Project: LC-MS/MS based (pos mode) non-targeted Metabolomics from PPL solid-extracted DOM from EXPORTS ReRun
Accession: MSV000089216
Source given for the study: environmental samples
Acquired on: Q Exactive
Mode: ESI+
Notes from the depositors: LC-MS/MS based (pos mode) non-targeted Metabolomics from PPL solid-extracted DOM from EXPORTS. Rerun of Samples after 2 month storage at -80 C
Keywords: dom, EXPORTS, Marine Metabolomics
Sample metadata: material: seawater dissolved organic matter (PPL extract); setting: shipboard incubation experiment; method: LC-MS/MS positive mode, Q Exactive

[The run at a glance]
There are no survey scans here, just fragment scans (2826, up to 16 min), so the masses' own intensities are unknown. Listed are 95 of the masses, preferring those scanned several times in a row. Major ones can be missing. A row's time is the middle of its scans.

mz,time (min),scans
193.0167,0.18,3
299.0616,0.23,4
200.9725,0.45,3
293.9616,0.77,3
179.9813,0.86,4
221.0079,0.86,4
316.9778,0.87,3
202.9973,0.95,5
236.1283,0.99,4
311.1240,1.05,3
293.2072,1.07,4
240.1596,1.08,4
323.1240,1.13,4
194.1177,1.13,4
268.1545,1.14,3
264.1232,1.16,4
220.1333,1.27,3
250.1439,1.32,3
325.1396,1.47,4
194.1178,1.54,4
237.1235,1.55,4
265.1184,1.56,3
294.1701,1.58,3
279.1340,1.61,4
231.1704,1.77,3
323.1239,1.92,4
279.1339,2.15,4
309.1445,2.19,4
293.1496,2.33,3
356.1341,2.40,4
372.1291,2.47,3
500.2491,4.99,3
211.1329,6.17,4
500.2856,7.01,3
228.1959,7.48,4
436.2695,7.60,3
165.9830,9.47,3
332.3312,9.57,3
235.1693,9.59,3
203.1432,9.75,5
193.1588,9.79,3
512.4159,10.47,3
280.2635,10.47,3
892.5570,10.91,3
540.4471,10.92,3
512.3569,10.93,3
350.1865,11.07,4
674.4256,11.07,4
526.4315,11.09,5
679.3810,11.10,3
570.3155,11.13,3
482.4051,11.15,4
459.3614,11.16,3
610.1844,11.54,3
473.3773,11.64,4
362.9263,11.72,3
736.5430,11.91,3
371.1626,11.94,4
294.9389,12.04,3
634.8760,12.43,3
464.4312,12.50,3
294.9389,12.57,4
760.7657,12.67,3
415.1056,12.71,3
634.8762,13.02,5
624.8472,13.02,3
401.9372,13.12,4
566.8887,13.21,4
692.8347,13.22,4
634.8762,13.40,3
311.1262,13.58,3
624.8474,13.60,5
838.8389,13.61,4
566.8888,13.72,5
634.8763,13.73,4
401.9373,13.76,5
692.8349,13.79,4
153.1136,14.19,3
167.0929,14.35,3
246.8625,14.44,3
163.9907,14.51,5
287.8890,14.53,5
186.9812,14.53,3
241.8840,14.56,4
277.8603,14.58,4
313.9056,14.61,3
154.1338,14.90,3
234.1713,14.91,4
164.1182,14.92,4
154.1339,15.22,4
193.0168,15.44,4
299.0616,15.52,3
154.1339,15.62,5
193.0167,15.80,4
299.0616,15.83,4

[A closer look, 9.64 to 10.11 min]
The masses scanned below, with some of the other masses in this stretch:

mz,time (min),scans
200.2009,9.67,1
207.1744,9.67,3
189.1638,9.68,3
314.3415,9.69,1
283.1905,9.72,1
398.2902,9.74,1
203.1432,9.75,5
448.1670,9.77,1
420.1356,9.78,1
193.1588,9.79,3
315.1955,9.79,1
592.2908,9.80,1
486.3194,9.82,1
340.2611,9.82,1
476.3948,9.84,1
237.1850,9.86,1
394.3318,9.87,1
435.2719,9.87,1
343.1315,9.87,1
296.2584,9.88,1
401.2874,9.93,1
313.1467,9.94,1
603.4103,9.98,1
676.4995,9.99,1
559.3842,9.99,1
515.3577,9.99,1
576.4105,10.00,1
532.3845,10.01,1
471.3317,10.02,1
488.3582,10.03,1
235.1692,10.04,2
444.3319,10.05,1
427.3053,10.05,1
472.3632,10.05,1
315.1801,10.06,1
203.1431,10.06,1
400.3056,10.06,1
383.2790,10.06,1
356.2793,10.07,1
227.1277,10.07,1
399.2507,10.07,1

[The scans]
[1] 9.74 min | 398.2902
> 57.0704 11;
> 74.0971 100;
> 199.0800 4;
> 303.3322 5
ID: Ion formula C22H40NO5+; adduct and structure open. Estimated probability 0.97.
Peaks:
- m/z 74.0971 C4H12N+
- m/z 57.0704 C4H9+

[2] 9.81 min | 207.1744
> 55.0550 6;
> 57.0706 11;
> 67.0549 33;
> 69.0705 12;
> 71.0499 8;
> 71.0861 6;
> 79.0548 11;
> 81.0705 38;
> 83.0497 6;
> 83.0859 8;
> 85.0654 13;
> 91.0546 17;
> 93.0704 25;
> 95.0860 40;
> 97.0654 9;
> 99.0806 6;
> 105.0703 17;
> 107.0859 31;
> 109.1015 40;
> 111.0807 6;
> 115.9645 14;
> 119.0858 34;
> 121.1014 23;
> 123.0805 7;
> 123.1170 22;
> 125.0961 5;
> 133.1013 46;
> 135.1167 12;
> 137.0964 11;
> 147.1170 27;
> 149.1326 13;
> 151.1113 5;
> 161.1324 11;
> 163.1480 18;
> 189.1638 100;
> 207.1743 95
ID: Ion formula C14H23O+; adduct and structure open. Estimated probability 1.00.
Peaks:
- m/z 207.1743 precursor
- m/z 189.1638 C14H21+ loss of H2O
- m/z 163.1480 C12H19+ loss of C2H4O
- m/z 161.1324 C12H17+ loss of C2H6O
- m/z 151.1113 C10H15O+ loss of C4H8
- m/z 149.1326 C11H17+ loss of C3H6O
- m/z 147.1170 C11H15+ loss of C3H8O
- m/z 137.0964 C9H13O+ loss of C5H10
- m/z 135.1167 C10H15+ loss of C4H8O
- m/z 133.1013 C10H13+ loss of C4H10O
- m/z 125.0961 C8H13O+ loss of C6H10
- m/z 123.1170 C9H15+ loss of C5H8O
- m/z 123.0805 C8H11O+ loss of C6H12
- m/z 121.1014 C9H13+ loss of C5H10O
- m/z 119.0858 C9H11+ loss of C5H12O
- m/z 111.0807 C7H11O+ loss of C7H12
- m/z 109.1015 C8H13+ loss of C6H10O
- m/z 107.0859 C8H11+ loss of C6H12O
- m/z 105.0703 C8H9+ loss of C6H14O
- m/z 99.0806 C6H11O+ loss of C8H12
- m/z 97.0654 C6H9O+ loss of C8H14
- m/z 95.0860 C7H11+ loss of C7H12O
- m/z 93.0704 C7H9+ loss of C7H14O
- m/z 91.0546 C7H7+ loss of C7H16O
- m/z 85.0654 C5H9O+ loss of C9H14
- m/z 83.0859 C6H11+ loss of C8H12O
- m/z 83.0497 C5H7O+ loss of C9H16
- m/z 81.0705 C6H9+ loss of C8H14O
- m/z 79.0548 C6H7+ loss of C8H16O
- m/z 71.0861 C5H11+ loss of C9H12O
- m/z 71.0499 C4H7O+ loss of C10H16
- m/z 69.0705 C5H9+ loss of C9H14O
- m/z 67.0549 C5H7+ loss of C9H16O
- m/z 57.0706 C4H9+ loss of C10H14O
- m/z 55.0550 C4H7+ loss of C10H16O

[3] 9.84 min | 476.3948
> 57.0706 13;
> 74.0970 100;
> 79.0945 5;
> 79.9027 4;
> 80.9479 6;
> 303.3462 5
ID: Formula candidates: C26H54NO6+ 0.43. Low-mass fragments fit 74.0970 C4H12N+.

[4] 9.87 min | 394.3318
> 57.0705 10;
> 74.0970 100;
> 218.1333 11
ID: Ion formula C24H44NO3+; adduct and structure open. Estimated probability 0.96.
Peaks:
- m/z 74.0970 C4H12N+
- m/z 57.0705 C4H9+

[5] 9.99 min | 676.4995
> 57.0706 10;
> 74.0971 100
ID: Formula candidates: C36H70NO10+ 0.32. Low-mass fragments fit 74.0971 C4H12N+.

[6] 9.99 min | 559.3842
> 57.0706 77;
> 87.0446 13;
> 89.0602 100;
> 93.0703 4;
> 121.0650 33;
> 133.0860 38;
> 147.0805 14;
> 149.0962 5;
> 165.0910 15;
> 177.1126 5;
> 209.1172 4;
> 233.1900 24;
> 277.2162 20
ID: [M+H]+ of C30H54O9, probably Anapoe-X-114, CC(C)(C)CC(C)(C)c1ccc(OCCOCCOCCOCCOCCOCCOCCOCCO)cc1. Estimated probability 0.70. Class: Benzene and substituted derivatives.
Chance of each structure for C30H54O9 [M+H]+:
- Anapoe-X-114, CC(C)(C)CC(C)(C)c1ccc(OCCOCCOCCOCCOCCOCCOCCOCCO)cc1 (0.70)
- other (0.30)
Peaks:
- m/z 277.2162 C18H29O2+ (piece *CCOCCOc1ccc(C(C)(C)CC(C)(C)C)cc1)
- m/z 233.1900 C16H25O+ (piece *CCOc1ccc(C(C)(C)CC(C)(C)C)cc1)
- m/z 177.1126 C8H17O4+ (piece *CCOCCOCCOCCO)
- m/z 165.0910 C10H13O2+
- m/z 149.0962 C10H13O+
- m/z 147.0805 C10H11O+
- m/z 133.0860 C6H13O3+ (piece *CCOCCOCCO)
- m/z 121.0650 C8H9O+
- m/z 93.0703 C7H9+
- m/z 89.0602 C4H9O2+ (piece *CCOCCO)
- m/z 87.0446 C4H7O2+
- m/z 57.0706 C4H9+ (piece *C(C)(C)C)

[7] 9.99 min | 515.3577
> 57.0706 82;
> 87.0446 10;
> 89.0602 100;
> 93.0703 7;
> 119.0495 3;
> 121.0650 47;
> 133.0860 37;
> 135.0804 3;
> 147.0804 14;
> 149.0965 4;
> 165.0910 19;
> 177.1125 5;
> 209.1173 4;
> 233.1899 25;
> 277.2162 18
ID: [M+H]+ of C28H50O8, probably CC(C)(C)CC(C)(C)c1ccc(OCCOCCOCCOCCOCCOCCOCCO)cc1. Estimated probability 0.72.
Chance of each structure for C28H50O8 [M+H]+:
- CC(C)(C)CC(C)(C)c1ccc(OCCOCCOCCOCCOCCOCCOCCO)cc1 (0.72)
- other (0.28)
Peaks:
- m/z 277.2162 C18H29O2+ (piece *CCOCCOc1ccc(C(C)(C)CC(C)(C)C)cc1)
- m/z 233.1899 C16H25O+ (piece *CCOc1ccc(C(C)(C)CC(C)(C)C)cc1)
- m/z 209.1173 C12H17O3+
- m/z 165.0910 C10H13O2+
- m/z 149.0965 C10H13O+
- m/z 147.0804 C10H11O+
- m/z 121.0650 C8H9O+
- m/z 93.0703 C7H9+
- m/z 87.0446 C4H7O2+
- m/z 57.0706 C4H9+ (piece *C(C)(C)C)

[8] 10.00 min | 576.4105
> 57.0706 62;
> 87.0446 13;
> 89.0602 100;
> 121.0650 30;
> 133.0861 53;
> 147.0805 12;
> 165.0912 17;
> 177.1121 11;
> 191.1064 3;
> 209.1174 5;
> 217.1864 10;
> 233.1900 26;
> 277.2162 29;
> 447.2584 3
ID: Appears at about the same time as scan 6, and together they fit one molecule, C30H54O9, as [M+H]+ there and [M+NH4]+ here. Tentatively Anapoe-X-114, CC(C)(C)CC(C)(C)c1ccc(OCCOCCOCCOCCOCCOCCOCCOCCO)cc1 (C30H54O9, [M+NH4]+). Estimated probability 0.53.
Chance of each structure for C30H54O9 [M+NH4]+:
- Anapoe-X-114, CC(C)(C)CC(C)(C)c1ccc(OCCOCCOCCOCCOCCOCCOCCOCCO)cc1 (0.53)
- CCCCCCCCc1ccc(OCCOCCOCCOCCOCCOCCOCCOCCO)cc1 (0.11)
- other (0.36)
Peaks:
- m/z 277.2162 C18H29O2+
- m/z 233.1900 C16H25O+
- m/z 209.1174 C12H17O3+
- m/z 177.1121 C8H17O4+
- m/z 165.0912 C10H13O2+
- m/z 147.0805 C10H11O+
- m/z 133.0861 C6H13O3+
- m/z 121.0650 C8H9O+
- m/z 89.0602 C4H9O2+
- m/z 87.0446 C4H7O2+
- m/z 57.0706 C4H9+

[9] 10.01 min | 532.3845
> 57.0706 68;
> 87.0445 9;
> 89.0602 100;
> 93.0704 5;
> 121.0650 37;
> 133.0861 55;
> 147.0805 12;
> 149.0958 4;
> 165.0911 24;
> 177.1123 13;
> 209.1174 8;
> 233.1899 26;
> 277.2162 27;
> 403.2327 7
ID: Comes out with scan 7, and the two masses fit one molecule, C28H50O8, as [M+H]+ there and [M+NH4]+ here. [M+NH4]+ of C28H50O8, probably CC(C)(C)CC(C)(C)c1ccc(OCCOCCOCCOCCOCCOCCOCCO)cc1. Estimated probability 0.78.
Chance of each structure for C28H50O8 [M+NH4]+:
- CC(C)(C)CC(C)(C)c1ccc(OCCOCCOCCOCCOCCOCCOCCO)cc1 (0.78)
- other (0.22)
Peaks:
- m/z 403.2327 C20H35O8+ (piece *c1ccc(OCCOCCOCCOCCOCCOCCOCCO)cc1)
- m/z 277.2162 C18H29O2+ (piece *CCOCCOc1ccc(C(C)(C)CC(C)(C)C)cc1)
- m/z 233.1899 C16H25O+ (piece *CCOc1ccc(C(C)(C)CC(C)(C)C)cc1)
- m/z 209.1174 C12H17O3+
- m/z 165.0911 C10H13O2+
- m/z 147.0805 C10H11O+
- m/z 121.0650 C8H9O+
- m/z 93.0704 C7H9+
- m/z 87.0445 C4H7O2+
- m/z 57.0706 C4H9+ (piece *C(C)(C)C)

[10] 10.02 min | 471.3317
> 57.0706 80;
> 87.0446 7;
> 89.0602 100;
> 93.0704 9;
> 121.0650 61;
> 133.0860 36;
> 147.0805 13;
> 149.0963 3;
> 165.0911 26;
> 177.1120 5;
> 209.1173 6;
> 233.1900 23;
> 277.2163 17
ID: [M+H]+ of C26H46O7, probably CC(C)(C)CC(C)(C)c1ccc(OCCOCCOCCOCCOCCOCCO)cc1. Estimated probability 0.77.
Chance of each structure for C26H46O7 [M+H]+:
- CC(C)(C)CC(C)(C)c1ccc(OCCOCCOCCOCCOCCOCCO)cc1 (0.77)
- other (0.23)
Peaks:
- m/z 277.2163 C18H29O2+ (piece *CCOCCOc1ccc(C(C)(C)CC(C)(C)C)cc1)
- m/z 233.1900 C16H25O+ (piece *CCOc1ccc(C(C)(C)CC(C)(C)C)cc1)
- m/z 209.1173 C12H17O3+
- m/z 165.0911 C10H13O2+
- m/z 147.0805 C10H11O+
- m/z 121.0650 C8H9O+
- m/z 93.0704 C7H9+
- m/z 87.0446 C4H7O2+
- m/z 57.0706 C4H9+ (piece *C(C)(C)C)

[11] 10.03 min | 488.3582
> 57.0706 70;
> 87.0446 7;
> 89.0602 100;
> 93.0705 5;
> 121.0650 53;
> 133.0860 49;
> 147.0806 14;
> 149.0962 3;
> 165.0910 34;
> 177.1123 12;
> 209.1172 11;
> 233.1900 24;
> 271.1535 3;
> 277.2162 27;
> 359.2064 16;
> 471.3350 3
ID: Elutes with scan 10, and together they fit one molecule, C26H46O7, as [M+H]+ there and [M+NH4]+ here. [M+NH4]+ of C26H46O7, probably CC(C)(C)CC(C)(C)c1ccc(OCCOCCOCCOCCOCCOCCO)cc1. Estimated probability 0.78. Class: Benzene and substituted derivatives.
Chance of each structure for C26H46O7 [M+NH4]+:
- CC(C)(C)CC(C)(C)c1ccc(OCCOCCOCCOCCOCCOCCO)cc1 (0.78)
- other (0.22)
Peaks:
- m/z 359.2064 C18H31O7+ (piece *c1ccc(OCCOCCOCCOCCOCCOCCO)cc1)
- m/z 233.1900 C16H25O+ (piece *CCOc1ccc(C(C)(C)CC(C)(C)C)cc1)
- m/z 209.1172 C12H17O3+
- m/z 165.0910 C10H13O2+
- m/z 147.0806 C10H11O+
- m/z 121.0650 C8H9O+
- m/z 93.0705 C7H9+
- m/z 87.0446 C4H7O2+
- m/z 57.0706 C4H9+ (piece *C(C)(C)C)

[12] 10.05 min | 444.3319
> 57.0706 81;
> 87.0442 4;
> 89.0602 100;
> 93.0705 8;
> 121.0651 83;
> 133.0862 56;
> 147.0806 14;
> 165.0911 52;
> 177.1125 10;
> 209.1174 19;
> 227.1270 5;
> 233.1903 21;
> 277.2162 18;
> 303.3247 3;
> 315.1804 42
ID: [M+NH4]+ of C24H42O6, probably CC(C)(C)CC(C)(C)c1ccc(OCCOCCOCCOCCOCCO)cc1. Estimated probability 0.77.
Chance of each structure for C24H42O6 [M+NH4]+:
- CC(C)(C)CC(C)(C)c1ccc(OCCOCCOCCOCCOCCO)cc1 (0.77)
- other (0.23)
Peaks:
- m/z 315.1804 C16H27O6+ (piece *c1ccc(OCCOCCOCCOCCOCCO)cc1)
- m/z 233.1903 C16H25O+ (piece *CCOc1ccc(C(C)(C)CC(C)(C)C)cc1)
- m/z 209.1174 C12H17O3+
- m/z 165.0911 C10H13O2+
- m/z 147.0806 C10H11O+
- m/z 121.0651 C8H9O+
- m/z 93.0705 C7H9+
- m/z 57.0706 C4H9+ (piece *C(C)(C)C)

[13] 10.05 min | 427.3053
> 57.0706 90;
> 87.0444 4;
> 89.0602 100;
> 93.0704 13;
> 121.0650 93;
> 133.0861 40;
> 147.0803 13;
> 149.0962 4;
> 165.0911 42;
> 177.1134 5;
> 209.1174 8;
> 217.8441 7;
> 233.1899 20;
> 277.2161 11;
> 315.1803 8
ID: Elutes with scan 12, and together they fit one molecule, C24H42O6, as [M+NH4]+ there and [M+H]+ here. Tentatively CC(C)(C)CC(C)(C)c1ccc(OCCOCCOCCOCCOCCO)cc1 (C24H42O6, [M+H]+). Estimated probability 0.69. Class: Benzene and substituted derivatives.
Chance of each structure for C24H42O6 [M+H]+:
- CC(C)(C)CC(C)(C)c1ccc(OCCOCCOCCOCCOCCO)cc1 (0.69)
- other (0.31)
Peaks:
- m/z 315.1803 C16H27O6+ loss of C8H16
- m/z 277.2161 C18H29O2+ loss of C6H14O4
- m/z 233.1899 C16H25O+ loss of C8H18O5
- m/z 209.1174 C12H17O3+
- m/z 165.0911 C10H13O2+
- m/z 147.0803 C10H11O+
- m/z 121.0650 C8H9O+
- m/z 93.0704 C7H9+
- m/z 87.0444 C4H7O2+
- m/z 57.0706 C4H9+

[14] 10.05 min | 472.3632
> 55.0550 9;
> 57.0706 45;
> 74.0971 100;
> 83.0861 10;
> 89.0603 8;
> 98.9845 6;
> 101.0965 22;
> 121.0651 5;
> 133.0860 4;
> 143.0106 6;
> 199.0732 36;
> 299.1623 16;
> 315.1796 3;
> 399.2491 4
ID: Low-mass fragments fit 121.0651 C8H9O+, 101.0965 C6H13O+, 89.0603 C4H9O2+, 83.0861 C6H11+, 74.0971 C4H12N+.

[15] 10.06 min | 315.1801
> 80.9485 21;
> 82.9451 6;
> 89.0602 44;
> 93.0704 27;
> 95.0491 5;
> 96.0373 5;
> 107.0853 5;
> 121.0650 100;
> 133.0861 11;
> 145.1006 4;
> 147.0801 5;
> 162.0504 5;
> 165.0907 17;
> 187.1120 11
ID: Ion formula C16H27O6+; adduct and structure open. May be an in-source fragment. Estimated probability 1.00.
Peaks:
- m/z 187.1120 C13H15O+
- m/z 165.0907 C10H13O2+ loss of C6H14O4
- m/z 147.0801 C10H11O+
- m/z 133.0861 C6H13O3+ loss of C10H14O3
- m/z 121.0650 C8H9O+ loss of C8H18O5
- m/z 107.0853 C8H11+
- m/z 95.0491 C6H7O+
- m/z 93.0704 C7H9+
- m/z 89.0602 C4H9O2+

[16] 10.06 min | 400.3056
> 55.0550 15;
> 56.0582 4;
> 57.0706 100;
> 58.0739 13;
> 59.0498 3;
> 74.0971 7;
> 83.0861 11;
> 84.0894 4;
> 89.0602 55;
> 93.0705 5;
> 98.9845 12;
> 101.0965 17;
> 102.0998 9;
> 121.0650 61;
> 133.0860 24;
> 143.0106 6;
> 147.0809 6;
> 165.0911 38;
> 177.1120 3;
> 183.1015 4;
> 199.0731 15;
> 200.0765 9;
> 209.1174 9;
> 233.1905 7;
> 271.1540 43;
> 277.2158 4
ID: [M+NH4]+ of C22H38O5; a weak lead is Triton X-45(n=4), CC(C)(C)CC(C)(C)c1ccc(OCCOCCOCCOCCO)cc1 or something close to it. Estimated probability 0.51.
Chance of each structure for C22H38O5 [M+NH4]+:
- Triton X-45(n=4), CC(C)(C)CC(C)(C)c1ccc(OCCOCCOCCOCCO)cc1 (0.34)
- other (0.66)
Peaks:
- m/z 271.1540 C14H23O5+ loss of C8H19N
- m/z 209.1174 C12H17O3+
- m/z 183.1015 C10H15O3+
- m/z 165.0911 C10H13O2+
- m/z 147.0809 C10H11O+
- m/z 121.0650 C8H9O+
- m/z 101.0965 C6H13O+
- m/z 93.0705 C7H9+
- m/z 83.0861 C6H11+
- m/z 57.0706 C4H9+
- m/z 55.0550 C4H7+

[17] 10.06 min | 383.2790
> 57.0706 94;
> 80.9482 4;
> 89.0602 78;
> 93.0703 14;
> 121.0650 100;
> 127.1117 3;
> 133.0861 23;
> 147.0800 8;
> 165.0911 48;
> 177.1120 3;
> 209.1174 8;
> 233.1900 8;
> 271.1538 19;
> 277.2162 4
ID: Elutes with scan 16, and together they fit one molecule, C22H38O5, as [M+NH4]+ there and [M+H]+ here. [M+H]+ of C22H38O5, probably Triton X-45(n=4), CC(C)(C)CC(C)(C)c1ccc(OCCOCCOCCOCCO)cc1. Estimated probability 0.77.
Chance of each structure for C22H38O5 [M+H]+:
- Triton X-45(n=4), CC(C)(C)CC(C)(C)c1ccc(OCCOCCOCCOCCO)cc1 (0.77)
- other (0.23)
Peaks:
- m/z 277.2162 C18H29O2+ (piece *CCOCCOc1ccc(C(C)(C)CC(C)(C)C)cc1)
- m/z 271.1538 C14H23O5+ (piece *c1ccc(OCCOCCOCCOCCO)cc1)
- m/z 233.1900 C16H25O+ (piece *CCOc1ccc(C(C)(C)CC(C)(C)C)cc1)
- m/z 209.1174 C12H17O3+ loss of C10H22O2
- m/z 165.0911 C10H13O2+
- m/z 147.0800 C10H11O+
- m/z 121.0650 C8H9O+
- m/z 93.0703 C7H9+
- m/z 57.0706 C4H9+ (piece *C(C)(C)C)

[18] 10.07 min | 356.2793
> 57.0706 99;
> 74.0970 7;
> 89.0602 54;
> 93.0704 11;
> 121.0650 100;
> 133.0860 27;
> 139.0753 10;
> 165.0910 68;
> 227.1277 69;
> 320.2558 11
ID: [M+NH4]+ of C20H34O4, probably CC(C)(C)CC(C)(C)c1ccc(OCCOCCOCCO)cc1. Estimated probability 0.72.
Chance of each structure for C20H34O4 [M+NH4]+:
- CC(C)(C)CC(C)(C)c1ccc(OCCOCCOCCO)cc1 (0.72)
- other (0.28)
Peaks:
- m/z 227.1277 C12H19O4+ (piece *c1ccc(OCCOCCOCCO)cc1)
- m/z 165.0910 C10H13O2+
- m/z 139.0753 C8H11O2+
- m/z 121.0650 C8H9O+
- m/z 93.0704 C7H9+
- m/z 57.0706 C4H9+ (piece *C(C)(C)C)

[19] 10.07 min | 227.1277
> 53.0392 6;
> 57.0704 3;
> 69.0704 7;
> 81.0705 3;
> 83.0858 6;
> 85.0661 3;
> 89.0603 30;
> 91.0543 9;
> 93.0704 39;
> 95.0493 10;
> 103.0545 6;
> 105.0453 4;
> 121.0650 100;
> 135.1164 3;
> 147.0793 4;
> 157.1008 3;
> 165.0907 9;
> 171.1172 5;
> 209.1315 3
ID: Likely formula C12H18O4 ([M+H]+, ion C12H19O4+). Estimated probability 0.80.
Chance of each structure for C12H18O4 [M+H]+:
- 2-[2-(2-phenoxyethoxy)ethoxy]ethanol, OCCOCCOCCOc1ccccc1 (0.47)
- other (0.53)
Peaks:
- m/z 165.0907 C10H13O2+ loss of C2H6O2
- m/z 121.0650 C8H9O+ loss of C4H10O3
- m/z 103.0545 C8H7+
- m/z 95.0493 C6H7O+ loss of C6H12O3
- m/z 93.0704 C7H9+ loss of C5H10O4
- m/z 91.0543 C7H7+ loss of C5H12O4
- m/z 89.0603 C4H9O2+ loss of C8H10O2
- m/z 83.0858 C6H11+ loss of C6H8O4
- m/z 69.0704 C5H9+ loss of C7H10O4
- m/z 53.0392 C4H5+ loss of C8H14O4

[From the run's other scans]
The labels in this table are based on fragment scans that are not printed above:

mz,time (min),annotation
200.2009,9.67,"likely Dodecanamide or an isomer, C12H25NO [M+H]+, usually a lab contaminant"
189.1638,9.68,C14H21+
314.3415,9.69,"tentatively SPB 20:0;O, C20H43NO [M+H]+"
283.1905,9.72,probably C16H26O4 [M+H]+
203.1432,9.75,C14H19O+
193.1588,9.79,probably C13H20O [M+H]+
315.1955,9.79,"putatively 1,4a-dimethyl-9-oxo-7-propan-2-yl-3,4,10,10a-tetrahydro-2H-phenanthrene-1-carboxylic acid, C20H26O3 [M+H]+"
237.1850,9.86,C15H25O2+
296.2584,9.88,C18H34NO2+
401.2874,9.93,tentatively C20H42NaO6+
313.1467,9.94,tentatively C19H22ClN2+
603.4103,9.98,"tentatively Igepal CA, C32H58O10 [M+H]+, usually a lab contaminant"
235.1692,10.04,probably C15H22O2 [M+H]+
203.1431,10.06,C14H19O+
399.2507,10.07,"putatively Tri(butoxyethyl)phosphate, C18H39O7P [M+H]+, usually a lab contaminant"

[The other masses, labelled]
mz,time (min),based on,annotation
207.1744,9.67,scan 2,C14H23O+
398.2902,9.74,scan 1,C22H40NO5+
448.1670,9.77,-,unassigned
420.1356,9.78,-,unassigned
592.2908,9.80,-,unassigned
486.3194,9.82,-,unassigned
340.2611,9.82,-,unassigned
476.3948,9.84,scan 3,unassigned
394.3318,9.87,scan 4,C24H44NO3+
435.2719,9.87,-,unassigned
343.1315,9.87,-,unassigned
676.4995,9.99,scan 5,unassigned
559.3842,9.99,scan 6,"likely Anapoe-X-114, C30H54O9 [M+H]+, usually a lab contaminant"
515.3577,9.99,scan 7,"likely CC(C)(C)CC(C)(C)c1ccc(OCCOCCOCCOCCOCCOCCOCCO)cc1, C28H50O8 [M+H]+, usually a lab contaminant"
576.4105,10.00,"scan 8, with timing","probably [M+NH4]+ of the molecule that gives 559.3842 (likely Anapoe-X-114), usually a lab contaminant"
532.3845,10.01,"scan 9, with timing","probably [M+NH4]+ of the molecule that gives 515.3577 (C28H50O8), usually a lab contaminant"
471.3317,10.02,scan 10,"likely CC(C)(C)CC(C)(C)c1ccc(OCCOCCOCCOCCOCCOCCO)cc1, C26H46O7 [M+H]+, usually a lab contaminant"
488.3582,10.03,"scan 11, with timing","probably [M+NH4]+ of the molecule that gives 471.3317 (C26H46O7), usually a lab contaminant"
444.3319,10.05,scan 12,"likely CC(C)(C)CC(C)(C)c1ccc(OCCOCCOCCOCCOCCO)cc1, C24H42O6 [M+NH4]+, usually a lab contaminant"
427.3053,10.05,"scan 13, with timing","probably [M+H]+ of the molecule that gives 444.3319 (likely CC(C)(C)CC(C)(C)c1ccc(OCCOCCOCCOCCOCCO)cc1), usually a lab contaminant"
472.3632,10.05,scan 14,unassigned
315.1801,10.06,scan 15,C16H27O6+
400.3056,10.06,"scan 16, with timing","probably [M+NH4]+ of the molecule that gives 383.2790 (likely Triton X-45(n=4)), usually a lab contaminant"
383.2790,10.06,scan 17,"likely Triton X-45(n=4), C22H38O5 [M+H]+, usually a lab contaminant"
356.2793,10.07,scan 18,"likely CC(C)(C)CC(C)(C)c1ccc(OCCOCCOCCO)cc1, C20H34O4 [M+NH4]+, usually a lab contaminant"
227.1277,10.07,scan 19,probably C12H18O4 [M+H]+

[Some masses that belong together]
- At 9.99 min, 2 masses probably come from one molecule, likely Anapoe-X-114 (C30H54O9), usually a lab contaminant: 559.3842 [M+H]+ and 576.4105 [M+NH4]+.
- At 9.99 min, 2 masses probably come from one molecule, likely CC(C)(C)CC(C)(C)c1ccc(OCCOCCOCCOCCOCCOCCOCCO)cc1 (C28H50O8), usually a lab contaminant: 515.3577 [M+H]+ and 532.3845 [M+NH4]+.
- At 10.02 min, 2 masses probably come from one molecule, likely CC(C)(C)CC(C)(C)c1ccc(OCCOCCOCCOCCOCCOCCO)cc1 (C26H46O7), usually a lab contaminant: 471.3317 [M+H]+ and 488.3582 [M+NH4]+.
- At 10.05 min, 2 masses probably come from one molecule, likely CC(C)(C)CC(C)(C)c1ccc(OCCOCCOCCOCCOCCO)cc1 (C24H42O6), usually a lab contaminant: 444.3319 [M+NH4]+ and 427.3053 [M+H]+.
- At 10.06 min, 2 masses probably come from one molecule, likely Triton X-45(n=4) (C22H38O5), usually a lab contaminant: 383.2790 [M+H]+ and 400.3056 [M+NH4]+.